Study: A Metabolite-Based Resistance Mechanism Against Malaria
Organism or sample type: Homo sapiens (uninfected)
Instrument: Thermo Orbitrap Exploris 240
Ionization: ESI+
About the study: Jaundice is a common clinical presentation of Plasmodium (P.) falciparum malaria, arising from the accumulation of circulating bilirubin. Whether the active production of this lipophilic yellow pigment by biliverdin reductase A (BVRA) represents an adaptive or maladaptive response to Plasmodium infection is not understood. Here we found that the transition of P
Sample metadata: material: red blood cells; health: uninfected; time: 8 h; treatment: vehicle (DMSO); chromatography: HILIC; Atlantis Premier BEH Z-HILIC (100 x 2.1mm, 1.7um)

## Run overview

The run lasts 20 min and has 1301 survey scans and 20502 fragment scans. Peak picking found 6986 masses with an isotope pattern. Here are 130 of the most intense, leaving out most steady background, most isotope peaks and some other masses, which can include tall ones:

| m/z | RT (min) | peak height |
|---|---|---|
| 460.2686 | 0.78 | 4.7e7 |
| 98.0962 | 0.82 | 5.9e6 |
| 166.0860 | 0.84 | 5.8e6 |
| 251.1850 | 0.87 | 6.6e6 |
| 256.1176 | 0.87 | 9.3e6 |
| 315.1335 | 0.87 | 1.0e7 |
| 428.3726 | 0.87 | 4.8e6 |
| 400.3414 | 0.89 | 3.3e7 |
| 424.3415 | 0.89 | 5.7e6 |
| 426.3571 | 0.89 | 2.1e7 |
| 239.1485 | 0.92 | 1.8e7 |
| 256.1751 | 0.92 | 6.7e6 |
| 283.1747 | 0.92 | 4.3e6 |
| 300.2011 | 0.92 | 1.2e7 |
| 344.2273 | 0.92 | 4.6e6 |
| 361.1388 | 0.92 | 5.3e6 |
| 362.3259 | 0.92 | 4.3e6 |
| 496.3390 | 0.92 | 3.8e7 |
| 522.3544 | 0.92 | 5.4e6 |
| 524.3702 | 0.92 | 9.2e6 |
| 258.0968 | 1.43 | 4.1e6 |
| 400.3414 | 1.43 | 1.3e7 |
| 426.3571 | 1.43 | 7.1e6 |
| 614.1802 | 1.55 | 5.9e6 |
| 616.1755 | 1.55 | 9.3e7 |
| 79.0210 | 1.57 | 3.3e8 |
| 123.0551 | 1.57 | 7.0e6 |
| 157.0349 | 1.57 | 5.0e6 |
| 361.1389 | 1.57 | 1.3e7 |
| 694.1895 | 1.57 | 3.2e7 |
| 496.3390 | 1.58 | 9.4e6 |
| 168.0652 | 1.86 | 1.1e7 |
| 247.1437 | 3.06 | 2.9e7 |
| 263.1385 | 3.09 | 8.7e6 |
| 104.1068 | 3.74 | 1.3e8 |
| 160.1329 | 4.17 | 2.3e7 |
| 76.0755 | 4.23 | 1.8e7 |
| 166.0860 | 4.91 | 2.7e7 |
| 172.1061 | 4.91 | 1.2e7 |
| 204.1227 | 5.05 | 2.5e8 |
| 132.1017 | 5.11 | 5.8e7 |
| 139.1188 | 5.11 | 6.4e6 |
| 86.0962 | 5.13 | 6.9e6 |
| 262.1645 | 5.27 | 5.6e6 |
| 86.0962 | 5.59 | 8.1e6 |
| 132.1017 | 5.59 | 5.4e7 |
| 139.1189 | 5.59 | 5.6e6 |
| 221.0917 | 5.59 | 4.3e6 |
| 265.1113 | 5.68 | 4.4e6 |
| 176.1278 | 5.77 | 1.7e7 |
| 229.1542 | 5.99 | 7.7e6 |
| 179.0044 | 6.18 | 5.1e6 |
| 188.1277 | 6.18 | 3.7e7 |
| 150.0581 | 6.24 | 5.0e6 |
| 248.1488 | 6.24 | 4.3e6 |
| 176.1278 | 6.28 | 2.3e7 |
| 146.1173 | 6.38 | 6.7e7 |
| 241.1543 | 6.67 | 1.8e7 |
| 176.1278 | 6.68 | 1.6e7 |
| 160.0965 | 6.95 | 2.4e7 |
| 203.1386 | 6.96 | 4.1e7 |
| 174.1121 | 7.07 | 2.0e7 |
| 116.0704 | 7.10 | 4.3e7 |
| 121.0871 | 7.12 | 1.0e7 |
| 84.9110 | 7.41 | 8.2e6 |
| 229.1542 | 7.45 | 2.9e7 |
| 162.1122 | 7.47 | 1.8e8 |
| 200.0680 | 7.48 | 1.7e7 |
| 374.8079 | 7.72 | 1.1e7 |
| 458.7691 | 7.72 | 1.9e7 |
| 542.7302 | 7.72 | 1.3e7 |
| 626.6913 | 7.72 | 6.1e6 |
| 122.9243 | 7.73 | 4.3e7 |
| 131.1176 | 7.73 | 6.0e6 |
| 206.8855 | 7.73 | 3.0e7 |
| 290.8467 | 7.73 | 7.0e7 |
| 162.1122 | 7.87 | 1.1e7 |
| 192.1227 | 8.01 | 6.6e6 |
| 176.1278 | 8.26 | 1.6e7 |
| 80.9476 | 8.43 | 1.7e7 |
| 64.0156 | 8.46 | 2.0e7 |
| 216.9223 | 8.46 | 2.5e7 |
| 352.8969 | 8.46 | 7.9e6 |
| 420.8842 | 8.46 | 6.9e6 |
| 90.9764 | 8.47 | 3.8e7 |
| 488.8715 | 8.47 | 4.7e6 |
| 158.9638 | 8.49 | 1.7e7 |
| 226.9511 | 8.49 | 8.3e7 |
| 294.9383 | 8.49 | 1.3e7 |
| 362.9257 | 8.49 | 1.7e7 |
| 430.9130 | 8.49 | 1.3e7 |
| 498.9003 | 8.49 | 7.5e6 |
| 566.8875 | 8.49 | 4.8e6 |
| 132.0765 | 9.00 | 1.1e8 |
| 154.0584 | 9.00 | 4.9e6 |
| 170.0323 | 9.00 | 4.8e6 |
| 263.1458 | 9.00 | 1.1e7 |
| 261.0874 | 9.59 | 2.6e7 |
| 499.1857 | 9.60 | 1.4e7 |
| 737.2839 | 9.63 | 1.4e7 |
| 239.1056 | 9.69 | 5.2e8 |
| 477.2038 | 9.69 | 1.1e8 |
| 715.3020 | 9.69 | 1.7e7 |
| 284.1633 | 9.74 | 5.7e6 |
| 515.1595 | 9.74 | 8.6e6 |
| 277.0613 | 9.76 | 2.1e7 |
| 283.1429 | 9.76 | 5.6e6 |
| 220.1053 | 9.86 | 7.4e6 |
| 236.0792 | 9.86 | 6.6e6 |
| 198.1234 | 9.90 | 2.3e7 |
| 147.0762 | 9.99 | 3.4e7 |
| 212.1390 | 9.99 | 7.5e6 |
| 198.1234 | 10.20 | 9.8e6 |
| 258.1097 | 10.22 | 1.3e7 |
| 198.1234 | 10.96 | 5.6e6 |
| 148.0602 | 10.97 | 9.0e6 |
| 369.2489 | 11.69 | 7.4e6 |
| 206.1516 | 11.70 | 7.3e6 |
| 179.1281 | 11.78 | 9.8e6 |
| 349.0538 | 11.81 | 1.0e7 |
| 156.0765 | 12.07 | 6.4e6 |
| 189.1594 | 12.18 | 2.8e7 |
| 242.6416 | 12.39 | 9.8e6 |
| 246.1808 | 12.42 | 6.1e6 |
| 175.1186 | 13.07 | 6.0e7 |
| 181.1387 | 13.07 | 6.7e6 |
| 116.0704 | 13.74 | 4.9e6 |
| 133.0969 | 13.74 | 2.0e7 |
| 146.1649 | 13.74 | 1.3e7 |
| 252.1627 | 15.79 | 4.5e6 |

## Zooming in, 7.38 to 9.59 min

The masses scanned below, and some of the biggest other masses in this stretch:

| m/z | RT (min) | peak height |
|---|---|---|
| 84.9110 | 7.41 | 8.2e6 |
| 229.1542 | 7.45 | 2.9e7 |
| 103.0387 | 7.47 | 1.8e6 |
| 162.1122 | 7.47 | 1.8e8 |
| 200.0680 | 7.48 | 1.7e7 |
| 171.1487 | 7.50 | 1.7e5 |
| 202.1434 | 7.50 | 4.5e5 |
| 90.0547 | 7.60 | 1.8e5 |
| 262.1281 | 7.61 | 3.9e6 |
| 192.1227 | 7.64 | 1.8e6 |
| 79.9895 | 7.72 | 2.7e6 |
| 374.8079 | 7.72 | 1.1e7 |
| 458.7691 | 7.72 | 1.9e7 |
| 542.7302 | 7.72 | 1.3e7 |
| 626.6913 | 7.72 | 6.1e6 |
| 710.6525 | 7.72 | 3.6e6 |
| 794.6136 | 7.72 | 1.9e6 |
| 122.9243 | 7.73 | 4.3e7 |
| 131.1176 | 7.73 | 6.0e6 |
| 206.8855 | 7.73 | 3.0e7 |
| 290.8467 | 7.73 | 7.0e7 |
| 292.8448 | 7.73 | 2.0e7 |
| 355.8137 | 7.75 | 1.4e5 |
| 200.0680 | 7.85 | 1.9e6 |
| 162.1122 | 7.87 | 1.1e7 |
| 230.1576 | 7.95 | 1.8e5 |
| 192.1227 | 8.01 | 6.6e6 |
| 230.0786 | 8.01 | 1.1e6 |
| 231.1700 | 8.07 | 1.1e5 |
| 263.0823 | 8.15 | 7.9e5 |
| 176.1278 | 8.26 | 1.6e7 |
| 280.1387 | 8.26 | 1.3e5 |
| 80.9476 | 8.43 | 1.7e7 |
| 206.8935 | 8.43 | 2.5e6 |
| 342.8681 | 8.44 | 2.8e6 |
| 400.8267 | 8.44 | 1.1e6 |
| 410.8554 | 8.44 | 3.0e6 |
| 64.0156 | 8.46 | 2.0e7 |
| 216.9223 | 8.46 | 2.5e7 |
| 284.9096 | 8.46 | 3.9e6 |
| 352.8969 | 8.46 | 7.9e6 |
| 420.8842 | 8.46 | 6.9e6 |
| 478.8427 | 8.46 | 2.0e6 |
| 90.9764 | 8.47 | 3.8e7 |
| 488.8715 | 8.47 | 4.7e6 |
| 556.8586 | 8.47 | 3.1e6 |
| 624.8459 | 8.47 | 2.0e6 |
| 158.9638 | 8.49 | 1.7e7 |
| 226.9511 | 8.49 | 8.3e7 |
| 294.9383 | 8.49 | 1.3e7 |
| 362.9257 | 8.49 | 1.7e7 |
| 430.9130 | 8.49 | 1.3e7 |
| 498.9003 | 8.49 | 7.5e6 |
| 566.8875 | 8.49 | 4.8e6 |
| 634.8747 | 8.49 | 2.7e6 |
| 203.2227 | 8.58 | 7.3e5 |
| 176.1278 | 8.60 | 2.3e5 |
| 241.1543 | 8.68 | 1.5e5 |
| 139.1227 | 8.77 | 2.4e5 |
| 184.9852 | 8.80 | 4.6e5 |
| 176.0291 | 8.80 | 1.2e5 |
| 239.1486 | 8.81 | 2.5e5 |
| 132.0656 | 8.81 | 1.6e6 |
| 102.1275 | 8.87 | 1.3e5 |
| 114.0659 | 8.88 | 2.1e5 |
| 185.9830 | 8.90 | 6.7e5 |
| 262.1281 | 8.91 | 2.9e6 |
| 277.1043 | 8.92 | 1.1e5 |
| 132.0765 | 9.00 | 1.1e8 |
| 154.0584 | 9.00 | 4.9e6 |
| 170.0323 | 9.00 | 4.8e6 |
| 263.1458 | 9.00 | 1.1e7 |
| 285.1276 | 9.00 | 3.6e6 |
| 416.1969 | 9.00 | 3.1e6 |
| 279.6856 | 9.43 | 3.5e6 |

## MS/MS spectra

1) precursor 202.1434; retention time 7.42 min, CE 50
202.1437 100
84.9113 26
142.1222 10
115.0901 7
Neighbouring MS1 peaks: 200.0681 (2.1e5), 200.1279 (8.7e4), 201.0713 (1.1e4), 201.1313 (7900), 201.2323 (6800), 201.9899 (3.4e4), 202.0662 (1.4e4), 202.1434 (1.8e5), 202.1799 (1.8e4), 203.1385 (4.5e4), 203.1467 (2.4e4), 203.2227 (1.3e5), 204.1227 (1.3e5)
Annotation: Best ion formula, uncertain: C10H20NO3+.

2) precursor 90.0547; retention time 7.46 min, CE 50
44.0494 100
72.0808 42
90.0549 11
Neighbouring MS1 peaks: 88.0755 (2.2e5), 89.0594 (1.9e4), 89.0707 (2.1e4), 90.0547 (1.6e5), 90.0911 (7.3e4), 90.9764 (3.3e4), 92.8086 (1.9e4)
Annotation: [M+H]+ of C3H7NO2; best candidate, uncertain: Alanine, CC(N)C(=O)O. Confidence 0.51. Likely class: Carboxylic acids and derivatives.
Annotated peaks: 44.0494 = C2H6N+ loss of CH2O2; 90.0549 = C3H8NO2+ precursor
Ranked candidates for C3H7NO2 [M+H]+: 0.51 Alanine, CC(N)C(=O)O; 0.13 Sarcosine, CNCC(=O)O; 0.36 not listed

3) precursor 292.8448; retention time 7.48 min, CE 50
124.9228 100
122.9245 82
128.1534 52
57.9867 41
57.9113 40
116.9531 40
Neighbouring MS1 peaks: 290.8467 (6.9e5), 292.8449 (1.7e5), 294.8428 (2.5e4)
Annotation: Reads as inorganic or metal-containing ion. Confidence 0.65.

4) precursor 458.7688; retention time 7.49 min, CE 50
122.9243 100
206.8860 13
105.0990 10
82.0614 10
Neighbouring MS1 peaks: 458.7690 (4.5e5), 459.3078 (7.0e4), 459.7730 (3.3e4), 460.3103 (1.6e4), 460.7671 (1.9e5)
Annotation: Reads as inorganic or metal-containing ion. Confidence 0.65.

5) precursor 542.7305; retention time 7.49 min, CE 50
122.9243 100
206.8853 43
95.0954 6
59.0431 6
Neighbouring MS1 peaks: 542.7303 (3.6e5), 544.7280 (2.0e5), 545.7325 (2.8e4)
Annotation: Reads as inorganic or metal-containing ion. Confidence 0.65.

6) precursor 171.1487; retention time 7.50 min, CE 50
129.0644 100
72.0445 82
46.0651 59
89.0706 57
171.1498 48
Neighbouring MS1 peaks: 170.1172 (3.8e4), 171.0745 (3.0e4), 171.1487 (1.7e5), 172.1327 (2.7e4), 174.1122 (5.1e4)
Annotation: Likely formula C9H18N2O ([M+H]+, ion C9H19N2O+). Confidence 0.96. Likely class: Organic carbonic acids and derivatives.
Annotated peaks: 46.0651 = C2H8N+ loss of C7H11NO; 72.0445 = C3H6NO+ loss of C6H13N; 89.0706 = C3H9N2O+ loss of C6H10; 171.1498 = C9H19N2O+ precursor
Ranked candidates for C9H18N2O [M+H]+: 0.24 3-Cyclohexyl-1,1-dimethylurea, CN(C)C(=O)NC1CCCCC1; 0.76 not listed

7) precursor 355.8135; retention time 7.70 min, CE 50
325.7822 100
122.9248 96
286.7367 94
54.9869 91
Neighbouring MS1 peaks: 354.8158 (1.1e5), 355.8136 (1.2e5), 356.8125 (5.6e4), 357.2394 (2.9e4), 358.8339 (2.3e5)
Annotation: Reads as inorganic or metal-containing ion. Confidence 0.65.

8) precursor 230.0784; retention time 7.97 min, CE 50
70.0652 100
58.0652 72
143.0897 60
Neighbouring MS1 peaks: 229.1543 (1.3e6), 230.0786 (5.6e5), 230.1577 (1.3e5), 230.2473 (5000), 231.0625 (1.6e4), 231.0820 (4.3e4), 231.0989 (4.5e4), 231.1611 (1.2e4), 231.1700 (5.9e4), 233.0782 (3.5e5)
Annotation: Composition C8H17KNO4+; not identified further. This ion alone may not settle the call. Confidence 0.98.
Annotated peaks: 58.0652 = C3H8N+ loss of C5H9KO4; 70.0652 = C4H8N+ loss of C4H9KO4

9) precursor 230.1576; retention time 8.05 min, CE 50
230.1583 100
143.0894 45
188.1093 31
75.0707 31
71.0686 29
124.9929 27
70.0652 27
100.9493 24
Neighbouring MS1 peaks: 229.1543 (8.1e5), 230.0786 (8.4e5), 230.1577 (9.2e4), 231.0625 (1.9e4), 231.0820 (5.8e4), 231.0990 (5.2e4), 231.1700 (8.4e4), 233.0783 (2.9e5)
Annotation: Composition C11H21N2O3+; not identified further. The selected precursor is its M+1 isotope peak. The spectrum may be mixed.

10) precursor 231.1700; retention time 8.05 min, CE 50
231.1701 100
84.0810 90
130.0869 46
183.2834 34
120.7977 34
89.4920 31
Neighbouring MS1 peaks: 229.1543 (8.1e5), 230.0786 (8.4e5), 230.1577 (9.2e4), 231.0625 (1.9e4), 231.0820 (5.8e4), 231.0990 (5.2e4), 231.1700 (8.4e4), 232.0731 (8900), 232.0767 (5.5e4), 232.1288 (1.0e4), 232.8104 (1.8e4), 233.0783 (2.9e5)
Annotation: Composition C11H23N2O3+; not identified further. This ion alone may not settle the call. Confidence 0.93. The spectrum may be mixed.
Annotated peaks: 84.0810 = C5H10N+ loss of C6H13NO3; 130.0869 = C6H12NO2+ loss of C5H11NO; 231.1701 = C11H23N2O3+ precursor

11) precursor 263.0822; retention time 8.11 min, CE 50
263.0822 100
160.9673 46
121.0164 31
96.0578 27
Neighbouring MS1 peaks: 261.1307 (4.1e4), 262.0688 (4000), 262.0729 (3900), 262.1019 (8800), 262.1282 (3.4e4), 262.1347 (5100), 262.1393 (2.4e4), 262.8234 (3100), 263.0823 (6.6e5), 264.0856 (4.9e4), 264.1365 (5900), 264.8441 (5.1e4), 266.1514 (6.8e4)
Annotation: Composition C8H20KN2O3S+; not identified further. Confidence 0.93. Likely class: Organic sulfonic acids and derivatives. This ion alone may not settle the call.
Annotated peaks: 121.0164 = C4H6KN2+; 160.9673 = C3H6KO3S+ loss of C5H14N2; 263.0822 = C8H20KN2O3S+ precursor

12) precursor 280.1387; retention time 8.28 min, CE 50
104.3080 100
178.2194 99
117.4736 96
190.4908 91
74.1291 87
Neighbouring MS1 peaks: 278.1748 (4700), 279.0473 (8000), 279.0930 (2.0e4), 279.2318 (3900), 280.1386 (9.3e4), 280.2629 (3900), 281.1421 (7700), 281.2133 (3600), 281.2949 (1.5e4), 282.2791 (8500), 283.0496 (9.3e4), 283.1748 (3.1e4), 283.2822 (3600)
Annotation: Best ion formula, uncertain: C11H22NO7+. This ion alone may not settle the call. Some main peaks are unassigned, so the spectrum may be mixed.

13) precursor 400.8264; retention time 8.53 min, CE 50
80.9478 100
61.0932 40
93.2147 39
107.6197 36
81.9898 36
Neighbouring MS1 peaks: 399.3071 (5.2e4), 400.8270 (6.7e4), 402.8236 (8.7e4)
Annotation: Reads as inorganic or metal-containing ion. A better scan would help confirm this. Confidence 0.78.

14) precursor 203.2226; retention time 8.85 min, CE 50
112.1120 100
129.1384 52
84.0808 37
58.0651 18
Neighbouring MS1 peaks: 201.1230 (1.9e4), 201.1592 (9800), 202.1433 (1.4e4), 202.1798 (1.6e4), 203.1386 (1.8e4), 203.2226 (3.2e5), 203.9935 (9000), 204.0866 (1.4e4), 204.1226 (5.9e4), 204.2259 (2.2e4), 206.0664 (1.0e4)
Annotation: C10H26N4, seen as [M+H]+; assigned to Spermine, NCCCNCCCCNCCCN. Confidence 0.93. Likely class: Organonitrogen compounds.
Annotated peaks: 58.0651 = C3H8N+ loss of C7H19N3; 84.0808 = C5H10N+; 129.1384 = C7H17N2+ (piece *CCCCNCCCN)
Ranked candidates for C10H26N4 [M+H]+: 0.93 Spermine, NCCCNCCCCNCCCN; 0.07 not listed

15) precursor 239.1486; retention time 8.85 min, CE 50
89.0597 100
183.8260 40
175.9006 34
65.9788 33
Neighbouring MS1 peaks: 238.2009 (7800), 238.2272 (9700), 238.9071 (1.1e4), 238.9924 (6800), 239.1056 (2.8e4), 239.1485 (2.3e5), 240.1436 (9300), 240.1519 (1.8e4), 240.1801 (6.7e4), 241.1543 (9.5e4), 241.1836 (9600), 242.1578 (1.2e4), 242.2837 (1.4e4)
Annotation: Composition C10H23O6+; not identified further. Some main peaks are unassigned, so the spectrum may be mixed.

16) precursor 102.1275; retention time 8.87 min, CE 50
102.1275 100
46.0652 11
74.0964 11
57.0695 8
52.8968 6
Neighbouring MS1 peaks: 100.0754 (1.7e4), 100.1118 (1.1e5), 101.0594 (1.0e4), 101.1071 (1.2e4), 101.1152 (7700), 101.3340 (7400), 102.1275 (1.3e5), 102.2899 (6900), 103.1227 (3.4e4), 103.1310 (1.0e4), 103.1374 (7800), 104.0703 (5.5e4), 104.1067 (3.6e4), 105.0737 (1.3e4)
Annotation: Likely formula C6H15N ([M+H]+, ion C6H16N+). Confidence 0.84. Likely class: Organonitrogen compounds.
Annotated peaks: 46.0652 = C2H8N+ loss of C4H8; 57.0695 = C4H9+ loss of C2H7N; 74.0964 = C4H12N+ loss of C2H4; 102.1275 = C6H16N+ precursor
Ranked candidates for C6H15N [M+H]+: 0.46 Triethylamine, CCN(CC)CC; 0.09 hexylamine, CCCCCCN; 0.04 N,N-dimethylbutylamine, CCCCN(C)C; 0.41 not listed

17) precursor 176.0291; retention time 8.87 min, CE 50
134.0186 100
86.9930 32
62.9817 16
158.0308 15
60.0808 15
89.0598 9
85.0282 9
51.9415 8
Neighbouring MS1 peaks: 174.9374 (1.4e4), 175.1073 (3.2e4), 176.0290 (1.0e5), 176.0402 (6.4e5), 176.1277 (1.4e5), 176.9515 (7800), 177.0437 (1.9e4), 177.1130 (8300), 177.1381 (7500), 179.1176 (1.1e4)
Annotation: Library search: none. No confident formula. Mass differences fit C2H2O to 134.0186. The spectrum may be mixed.

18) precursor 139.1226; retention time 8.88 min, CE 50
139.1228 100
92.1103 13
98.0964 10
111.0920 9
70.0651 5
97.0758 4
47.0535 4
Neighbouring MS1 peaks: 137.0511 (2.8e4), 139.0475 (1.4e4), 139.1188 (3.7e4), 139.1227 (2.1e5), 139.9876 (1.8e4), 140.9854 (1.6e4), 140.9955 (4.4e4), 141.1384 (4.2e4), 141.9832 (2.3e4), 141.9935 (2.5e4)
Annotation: Composition C8H15N2+; not identified further. Confidence 1.00.
Annotated peaks: 70.0651 = C4H8N+ loss of C4H7N; 97.0758 = C5H9N2+ loss of C3H6; 98.0964 = C6H12N+ loss of C2H3N; 111.0920 = C6H11N2+ loss of C2H4; 139.1228 = C8H15N2+ precursor

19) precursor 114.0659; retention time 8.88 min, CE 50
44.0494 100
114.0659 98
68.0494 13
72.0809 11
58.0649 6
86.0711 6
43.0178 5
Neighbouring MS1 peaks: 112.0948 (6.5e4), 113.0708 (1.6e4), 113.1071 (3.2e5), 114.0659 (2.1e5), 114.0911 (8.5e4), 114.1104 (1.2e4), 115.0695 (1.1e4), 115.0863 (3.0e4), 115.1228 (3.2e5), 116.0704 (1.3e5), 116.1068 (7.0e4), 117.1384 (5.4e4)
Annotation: Likely Creatinine, CN1CC(=O)NC1=N (C4H7N3O, [M+H]+). Confidence 0.87. Likely class: Carboxylic acids and derivatives.
Annotated peaks: 43.0178 = C2H3O+ loss of C2H5N3; 44.0494 = C2H6N+ loss of C2H2N2O; 58.0649 = C3H8N+ loss of CN2O; 86.0711 = C3H8N3+ loss of CO; 114.0659 = C4H8N3O+ precursor
Ranked candidates for C4H7N3O [M+H]+: 0.87 Creatinine, CN1CC(=O)NC1=N; 0.13 not listed

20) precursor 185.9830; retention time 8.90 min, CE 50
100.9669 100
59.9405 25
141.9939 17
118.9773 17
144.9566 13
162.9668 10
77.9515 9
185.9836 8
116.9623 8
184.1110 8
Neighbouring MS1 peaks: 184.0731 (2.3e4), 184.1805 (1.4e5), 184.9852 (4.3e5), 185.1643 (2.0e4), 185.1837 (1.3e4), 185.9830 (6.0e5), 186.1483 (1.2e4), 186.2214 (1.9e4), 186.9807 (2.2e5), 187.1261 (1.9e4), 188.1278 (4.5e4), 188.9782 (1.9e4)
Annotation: Reads as inorganic or metal-containing ion. Confidence 0.80.

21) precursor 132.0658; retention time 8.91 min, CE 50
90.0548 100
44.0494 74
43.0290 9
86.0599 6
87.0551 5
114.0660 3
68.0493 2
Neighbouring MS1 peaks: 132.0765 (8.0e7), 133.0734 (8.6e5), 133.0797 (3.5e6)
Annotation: Likely formula C5H9NO3 ([M+H]+, ion C5H10NO3+). A better scan would help confirm this. Confidence 0.73. The spectrum may be mixed.
Annotated peaks: 44.0494 = C2H6N+ loss of C3H4O3; 86.0599 = C4H8NO+ loss of CH2O2; 90.0548 = C3H8NO2+ loss of C2H2O
Ranked candidates for C5H9NO3 [M+H]+: 0.44 N-acetylalanine, CC(=O)NC(C)C(=O)O; 0.56 not listed

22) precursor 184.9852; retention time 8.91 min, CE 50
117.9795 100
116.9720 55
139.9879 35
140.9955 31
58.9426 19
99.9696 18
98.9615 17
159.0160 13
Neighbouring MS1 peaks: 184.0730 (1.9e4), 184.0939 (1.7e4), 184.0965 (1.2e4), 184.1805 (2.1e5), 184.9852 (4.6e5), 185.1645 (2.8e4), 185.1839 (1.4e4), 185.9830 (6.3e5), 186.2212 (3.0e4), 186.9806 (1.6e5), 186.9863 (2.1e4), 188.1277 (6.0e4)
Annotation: Reads as inorganic or metal-containing ion. Confidence 0.80.

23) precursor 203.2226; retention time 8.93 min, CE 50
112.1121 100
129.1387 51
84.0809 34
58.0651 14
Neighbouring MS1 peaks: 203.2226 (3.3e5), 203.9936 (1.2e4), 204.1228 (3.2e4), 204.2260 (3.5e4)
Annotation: C10H26N4, seen as [M+H]+; assigned to Spermine, NCCCNCCCCNCCCN. Some main peaks are unassigned, so the spectrum may be mixed.

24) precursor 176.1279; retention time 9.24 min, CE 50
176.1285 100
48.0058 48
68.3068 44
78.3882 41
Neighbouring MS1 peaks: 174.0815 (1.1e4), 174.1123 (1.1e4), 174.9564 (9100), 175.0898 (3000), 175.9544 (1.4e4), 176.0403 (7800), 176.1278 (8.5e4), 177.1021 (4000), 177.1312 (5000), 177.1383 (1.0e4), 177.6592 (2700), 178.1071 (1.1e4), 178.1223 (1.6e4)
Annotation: Composition C8H18NO3+; not identified further. A better scan would help confirm this. Some main peaks are unassigned, so the spectrum may be mixed.

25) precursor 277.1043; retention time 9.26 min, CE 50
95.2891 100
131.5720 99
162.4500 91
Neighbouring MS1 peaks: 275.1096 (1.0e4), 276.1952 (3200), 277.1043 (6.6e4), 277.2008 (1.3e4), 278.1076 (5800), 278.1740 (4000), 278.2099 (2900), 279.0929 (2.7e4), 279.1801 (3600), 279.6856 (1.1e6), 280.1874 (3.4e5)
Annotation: Best ion formula, uncertain: C10H22KO6+. This ion alone may not settle the call. Some main peaks are unassigned, so the spectrum may be mixed.

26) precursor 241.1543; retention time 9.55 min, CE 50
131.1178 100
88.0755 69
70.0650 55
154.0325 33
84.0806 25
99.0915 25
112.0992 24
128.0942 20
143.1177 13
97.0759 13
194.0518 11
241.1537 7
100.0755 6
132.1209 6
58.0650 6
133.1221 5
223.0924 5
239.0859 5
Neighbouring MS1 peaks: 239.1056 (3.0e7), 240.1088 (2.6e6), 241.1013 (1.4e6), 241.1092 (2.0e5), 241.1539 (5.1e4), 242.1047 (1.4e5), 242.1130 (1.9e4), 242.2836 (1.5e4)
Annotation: Likely formula C12H20N2O3 ([M+H]+, ion C12H21N2O3+). Confidence 0.93.
Annotated peaks: 58.0650 = C3H8N+ loss of C9H13NO3; 70.0650 = C4H8N+ loss of C8H13NO3; 84.0806 = C5H10N+ loss of C7H11NO3; 88.0755 = C4H10NO+ loss of C8H11NO2; 97.0759 = C5H9N2+ loss of C7H12O3; 99.0915 = C5H11N2+ loss of C7H10O3; 100.0755 = C5H10NO+ loss of C7H11NO2; 131.1178 = C6H15N2O+ loss of C6H6O2; 143.1177 = C7H15N2O+ loss of C5H6O2; 241.1537 = C12H21N2O3+ precursor

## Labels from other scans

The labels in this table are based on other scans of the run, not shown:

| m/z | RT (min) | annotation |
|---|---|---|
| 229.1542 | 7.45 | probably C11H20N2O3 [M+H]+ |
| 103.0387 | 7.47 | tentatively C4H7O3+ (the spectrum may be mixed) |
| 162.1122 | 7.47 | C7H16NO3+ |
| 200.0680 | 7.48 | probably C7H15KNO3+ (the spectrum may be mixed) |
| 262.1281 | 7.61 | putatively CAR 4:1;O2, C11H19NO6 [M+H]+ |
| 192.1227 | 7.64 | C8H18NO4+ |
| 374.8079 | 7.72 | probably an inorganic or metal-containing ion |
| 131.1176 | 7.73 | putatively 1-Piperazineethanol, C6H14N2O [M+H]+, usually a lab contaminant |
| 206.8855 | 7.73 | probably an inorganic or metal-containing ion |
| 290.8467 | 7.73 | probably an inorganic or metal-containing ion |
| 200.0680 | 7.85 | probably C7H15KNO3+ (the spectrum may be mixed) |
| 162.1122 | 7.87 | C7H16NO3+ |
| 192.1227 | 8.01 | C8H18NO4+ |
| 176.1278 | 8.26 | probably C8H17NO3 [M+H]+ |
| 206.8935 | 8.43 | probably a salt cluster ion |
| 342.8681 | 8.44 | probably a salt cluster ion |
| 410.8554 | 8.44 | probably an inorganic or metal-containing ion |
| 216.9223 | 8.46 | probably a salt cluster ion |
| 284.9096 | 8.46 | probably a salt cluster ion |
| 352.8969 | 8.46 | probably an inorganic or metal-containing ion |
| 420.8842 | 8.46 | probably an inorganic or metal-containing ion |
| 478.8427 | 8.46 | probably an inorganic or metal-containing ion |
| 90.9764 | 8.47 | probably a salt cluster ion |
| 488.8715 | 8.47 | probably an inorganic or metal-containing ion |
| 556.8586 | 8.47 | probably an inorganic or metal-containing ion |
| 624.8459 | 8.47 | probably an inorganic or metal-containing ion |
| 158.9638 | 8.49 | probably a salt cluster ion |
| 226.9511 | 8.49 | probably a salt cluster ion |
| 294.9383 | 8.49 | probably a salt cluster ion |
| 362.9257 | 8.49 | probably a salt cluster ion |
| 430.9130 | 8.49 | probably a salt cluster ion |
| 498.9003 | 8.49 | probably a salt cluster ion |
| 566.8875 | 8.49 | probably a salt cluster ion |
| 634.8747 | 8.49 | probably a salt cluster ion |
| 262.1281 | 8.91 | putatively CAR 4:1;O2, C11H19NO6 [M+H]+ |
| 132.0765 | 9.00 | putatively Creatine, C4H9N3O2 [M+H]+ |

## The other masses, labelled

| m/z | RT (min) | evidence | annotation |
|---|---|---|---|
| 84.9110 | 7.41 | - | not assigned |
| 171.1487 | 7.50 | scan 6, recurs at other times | probably C9H18N2O [M+H]+ (perhaps background, or a peak's tail) |
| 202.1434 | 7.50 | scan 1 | tentatively C10H20NO3+ |
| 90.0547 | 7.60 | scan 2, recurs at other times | tentatively Alanine, C3H7NO2 [M+H]+ (perhaps background, or a peak's tail) |
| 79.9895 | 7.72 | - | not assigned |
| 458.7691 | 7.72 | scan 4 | probably an inorganic or metal-containing ion |
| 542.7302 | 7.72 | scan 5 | probably an inorganic or metal-containing ion |
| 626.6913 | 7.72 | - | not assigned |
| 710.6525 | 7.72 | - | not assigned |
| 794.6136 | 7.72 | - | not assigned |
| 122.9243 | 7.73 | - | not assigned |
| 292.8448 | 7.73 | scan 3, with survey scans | probably an isotope peak of 290.8467 |
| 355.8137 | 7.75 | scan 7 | probably an inorganic or metal-containing ion |
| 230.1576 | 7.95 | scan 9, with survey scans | probably an isotope peak of 229.1543 |
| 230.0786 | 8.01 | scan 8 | probably C8H17KNO4+ |
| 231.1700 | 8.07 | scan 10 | probably C11H23N2O3+ (the spectrum may be mixed) |
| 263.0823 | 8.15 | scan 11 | probably C8H20KN2O3S+ |
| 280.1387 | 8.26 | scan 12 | tentatively C11H22NO7+ (the spectrum may be mixed) |
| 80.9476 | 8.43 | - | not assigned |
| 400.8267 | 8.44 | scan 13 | probably an inorganic or metal-containing ion |
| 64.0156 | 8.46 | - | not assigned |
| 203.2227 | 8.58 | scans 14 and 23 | Spermine, C10H26N4 [M+H]+ |
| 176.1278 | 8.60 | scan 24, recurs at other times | probably C8H18NO3+ (the spectrum may be mixed) (perhaps background, or a peak's tail) |
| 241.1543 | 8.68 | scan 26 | probably C12H20N2O3 [M+H]+ |
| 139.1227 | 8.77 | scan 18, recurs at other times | C8H15N2+ (perhaps background, or a peak's tail) |
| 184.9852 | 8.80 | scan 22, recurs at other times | probably an inorganic or metal-containing ion (perhaps background, or a peak's tail) |
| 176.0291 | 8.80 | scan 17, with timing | probably [M+2Na-H]+ of the molecule that gives 132.0656 (C5H9NO3) |
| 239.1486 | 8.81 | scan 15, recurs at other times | probably C10H23O6+ (the spectrum may be mixed) (perhaps background, or a peak's tail) |
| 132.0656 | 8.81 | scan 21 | probably C5H9NO3 [M+H]+ (the spectrum may be mixed) |
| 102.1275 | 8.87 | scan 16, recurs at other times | probably C6H15N [M+H]+ (perhaps background, or a peak's tail) |
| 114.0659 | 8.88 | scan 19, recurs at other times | likely Creatinine, C4H7N3O [M+H]+ (perhaps background, or a peak's tail) |
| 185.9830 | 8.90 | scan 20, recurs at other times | probably an inorganic or metal-containing ion (perhaps background, or a peak's tail) |
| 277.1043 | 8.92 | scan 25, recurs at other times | tentatively C10H22KO6+ (the spectrum may be mixed) (perhaps background, or a peak's tail) |
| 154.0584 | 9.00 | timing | probably [M+Na]+ of the molecule that gives 132.0765 (putatively Creatine) |
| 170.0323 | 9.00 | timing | probably [M+K]+ of the molecule that gives 132.0765 (putatively Creatine) |
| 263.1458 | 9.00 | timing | probably [2M+H]+ of the molecule that gives 132.0765 (putatively Creatine) |
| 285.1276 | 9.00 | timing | probably [2M+Na]+ of the molecule that gives 132.0765 (putatively Creatine) |
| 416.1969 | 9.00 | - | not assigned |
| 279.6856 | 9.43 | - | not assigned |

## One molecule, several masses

- At 8.81 min, 2 masses probably come from one molecule, C5H9NO3: 132.0656 [M+H]+ and 176.0291 [M+2Na-H]+.
- At 9.00 min, 5 masses probably come from one molecule, putatively Creatine (C4H9N3O2): 132.0765 [M+H]+, 154.0584 [M+Na]+, 170.0323 [M+K]+, 263.1458 [2M+H]+ and 285.1276 [2M+Na]+.